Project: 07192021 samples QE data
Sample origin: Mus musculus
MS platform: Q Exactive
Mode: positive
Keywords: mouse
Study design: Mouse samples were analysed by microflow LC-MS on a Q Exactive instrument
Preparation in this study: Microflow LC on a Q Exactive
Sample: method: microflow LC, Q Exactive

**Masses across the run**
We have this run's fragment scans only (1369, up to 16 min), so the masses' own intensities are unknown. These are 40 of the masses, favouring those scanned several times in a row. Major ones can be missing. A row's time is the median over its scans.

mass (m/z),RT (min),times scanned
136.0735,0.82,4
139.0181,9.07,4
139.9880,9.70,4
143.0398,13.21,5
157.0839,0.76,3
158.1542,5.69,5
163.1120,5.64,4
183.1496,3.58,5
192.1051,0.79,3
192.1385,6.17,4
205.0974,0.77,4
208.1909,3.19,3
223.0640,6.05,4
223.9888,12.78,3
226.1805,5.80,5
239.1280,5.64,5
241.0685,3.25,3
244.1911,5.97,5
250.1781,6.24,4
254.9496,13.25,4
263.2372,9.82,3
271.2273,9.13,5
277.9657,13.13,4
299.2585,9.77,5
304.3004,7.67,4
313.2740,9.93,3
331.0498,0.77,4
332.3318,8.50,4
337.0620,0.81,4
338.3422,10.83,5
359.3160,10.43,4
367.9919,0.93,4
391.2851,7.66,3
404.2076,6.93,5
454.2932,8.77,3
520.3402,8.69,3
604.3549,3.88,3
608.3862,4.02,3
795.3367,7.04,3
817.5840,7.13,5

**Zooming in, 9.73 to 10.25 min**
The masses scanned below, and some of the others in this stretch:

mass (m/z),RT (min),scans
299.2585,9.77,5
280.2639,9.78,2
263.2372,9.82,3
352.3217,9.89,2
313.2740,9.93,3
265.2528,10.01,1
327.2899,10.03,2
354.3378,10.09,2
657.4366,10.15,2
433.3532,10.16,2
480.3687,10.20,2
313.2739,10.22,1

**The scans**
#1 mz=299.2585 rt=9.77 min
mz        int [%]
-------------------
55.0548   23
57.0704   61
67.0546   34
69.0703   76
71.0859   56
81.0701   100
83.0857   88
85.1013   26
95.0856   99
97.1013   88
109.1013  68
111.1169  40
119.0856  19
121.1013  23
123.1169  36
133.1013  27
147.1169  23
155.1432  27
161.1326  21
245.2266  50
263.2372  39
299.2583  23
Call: Composition C18H35O3+; not identified further. Estimated probability 1.00.
Peaks: 299.2583 = precursor; 263.2372 = C18H31O+ (loss of 2 H2O); 245.2266 = C18H29+ (loss of 3 H2O); 161.1326 = C12H17+; 155.1432 = C10H19O+; 147.1169 = C11H15+; 133.1013 = C10H13+; 123.1169 = C9H15+; 121.1013 = C9H13+; 119.0856 = C9H11+; 111.1169 = C8H15+; 109.1013 = C8H13+; 97.1013 = C7H13+; 95.0856 = C7H11+; 85.1013 = C6H13+; 83.0857 = C6H11+; 81.0701 = C6H9+; 71.0859 = C5H11+; 69.0703 = C5H9+; 67.0546 = C5H7+; 57.0704 = C4H9+; 55.0548 = C4H7+

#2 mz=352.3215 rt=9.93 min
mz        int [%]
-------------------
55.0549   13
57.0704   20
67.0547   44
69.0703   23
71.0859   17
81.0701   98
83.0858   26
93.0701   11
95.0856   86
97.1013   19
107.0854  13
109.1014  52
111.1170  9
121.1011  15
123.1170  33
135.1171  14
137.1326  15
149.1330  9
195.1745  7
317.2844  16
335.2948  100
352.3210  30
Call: Composition C22H42NO2+; not identified further. Estimated probability 1.00.
Peaks: 352.3210 = precursor; 335.2948 = C22H39O2+ (loss of NH3); 317.2844 = C22H37O+ (loss of H2O + NH3); 195.1745 = C13H23O+; 149.1330 = C11H17+; 137.1326 = C10H17+; 135.1171 = C10H15+; 123.1170 = C9H15+; 121.1011 = C9H13+; 111.1170 = C8H15+; 109.1014 = C8H13+; 107.0854 = C8H11+; 97.1013 = C7H13+; 95.0856 = C7H11+; 93.0701 = C7H9+; 83.0858 = C6H11+; 81.0701 = C6H9+; 71.0859 = C5H11+; 69.0703 = C5H9+; 67.0547 = C5H7+; 57.0704 = C4H9+; 55.0549 = C4H7+

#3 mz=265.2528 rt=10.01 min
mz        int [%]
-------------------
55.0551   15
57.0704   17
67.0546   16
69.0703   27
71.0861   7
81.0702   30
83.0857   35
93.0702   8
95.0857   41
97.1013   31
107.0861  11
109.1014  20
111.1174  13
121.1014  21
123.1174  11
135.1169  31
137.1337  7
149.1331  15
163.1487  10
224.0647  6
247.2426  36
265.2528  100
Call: Composition C18H33O+; not identified further. Estimated probability 1.00. Class: Fatty Acyls.
Peaks: 265.2528 = precursor; 247.2426 = C18H31+ (loss of H2O); 163.1487 = C12H19+; 149.1331 = C11H17+; 135.1169 = C10H15+; 123.1174 = C9H15+; 121.1014 = C9H13+; 111.1174 = C8H15+; 109.1014 = C8H13+; 107.0861 = C8H11+; 97.1013 = C7H13+; 95.0857 = C7H11+; 93.0702 = C7H9+; 83.0857 = C6H11+; 81.0702 = C6H9+; 71.0861 = C5H11+; 69.0703 = C5H9+; 67.0546 = C5H7+; 57.0704 = C4H9+; 55.0551 = C4H7+

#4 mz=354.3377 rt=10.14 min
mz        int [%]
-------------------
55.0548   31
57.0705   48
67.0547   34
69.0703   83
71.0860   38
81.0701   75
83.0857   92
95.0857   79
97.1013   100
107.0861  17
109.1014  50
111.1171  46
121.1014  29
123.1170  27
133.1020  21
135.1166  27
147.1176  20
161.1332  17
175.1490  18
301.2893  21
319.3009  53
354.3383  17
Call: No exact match. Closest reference: FA 22:1 amide ([M+H]+ 338.3417), shifted by +15.9949 (+O). 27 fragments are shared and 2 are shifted. That gives C22H43NO2 ([M+H]+). Treat the relationship as a lead only.
Peaks: 354.3383 = precursor; 319.3009 = C22H39O+ (loss of H2O + NH3); 135.1166 = C10H15+; 123.1170 = C9H15+; 121.1014 = C9H13+; 111.1171 = C8H15+; 109.1014 = C8H13+; 107.0861 = C8H11+; 97.1013 = C7H13+; 95.0857 = C7H11+; 83.0857 = C6H11+; 81.0701 = C6H9+; 71.0860 = C5H11+; 69.0703 = C5H9+; 67.0547 = C5H7+; 57.0705 = C4H9+; 55.0548 = C4H7+

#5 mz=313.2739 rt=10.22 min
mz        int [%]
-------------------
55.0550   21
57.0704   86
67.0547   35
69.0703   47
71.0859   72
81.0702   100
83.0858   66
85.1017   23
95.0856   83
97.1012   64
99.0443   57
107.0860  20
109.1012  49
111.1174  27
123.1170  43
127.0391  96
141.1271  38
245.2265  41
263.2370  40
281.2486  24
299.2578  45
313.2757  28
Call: Composition C19H37O3+; not identified further. Estimated probability 0.99.
Peaks: 313.2757 = precursor; 299.2578 = C18H35O3+ (loss of CH2); 281.2486 = C18H33O2+ (loss of CH4O); 263.2370 = C18H31O+; 245.2265 = C18H29+; 141.1271 = C9H17O+; 123.1170 = C9H15+; 111.1174 = C8H15+; 109.1012 = C8H13+; 107.0860 = C8H11+; 99.0443 = C5H7O2+; 97.1012 = C7H13+; 95.0856 = C7H11+; 85.1017 = C6H13+; 83.0858 = C6H11+; 81.0702 = C6H9+; 71.0859 = C5H11+; 69.0703 = C5H9+; 67.0547 = C5H7+; 57.0704 = C4H9+; 55.0550 = C4H7+

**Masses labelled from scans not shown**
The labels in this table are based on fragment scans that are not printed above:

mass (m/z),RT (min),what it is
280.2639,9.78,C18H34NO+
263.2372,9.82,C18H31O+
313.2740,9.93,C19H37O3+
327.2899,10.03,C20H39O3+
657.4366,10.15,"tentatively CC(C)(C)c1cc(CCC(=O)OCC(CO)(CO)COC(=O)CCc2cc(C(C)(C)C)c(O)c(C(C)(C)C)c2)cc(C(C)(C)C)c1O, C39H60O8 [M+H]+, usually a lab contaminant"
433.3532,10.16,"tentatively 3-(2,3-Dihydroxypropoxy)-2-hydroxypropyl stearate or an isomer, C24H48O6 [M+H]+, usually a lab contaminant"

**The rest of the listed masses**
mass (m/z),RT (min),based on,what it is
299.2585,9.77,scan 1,C18H35O3+
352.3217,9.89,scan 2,C22H42NO2+
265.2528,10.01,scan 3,C18H33O+
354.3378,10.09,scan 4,probably C22H43NO2 [M+H]+
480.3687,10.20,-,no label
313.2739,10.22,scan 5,C19H37O3+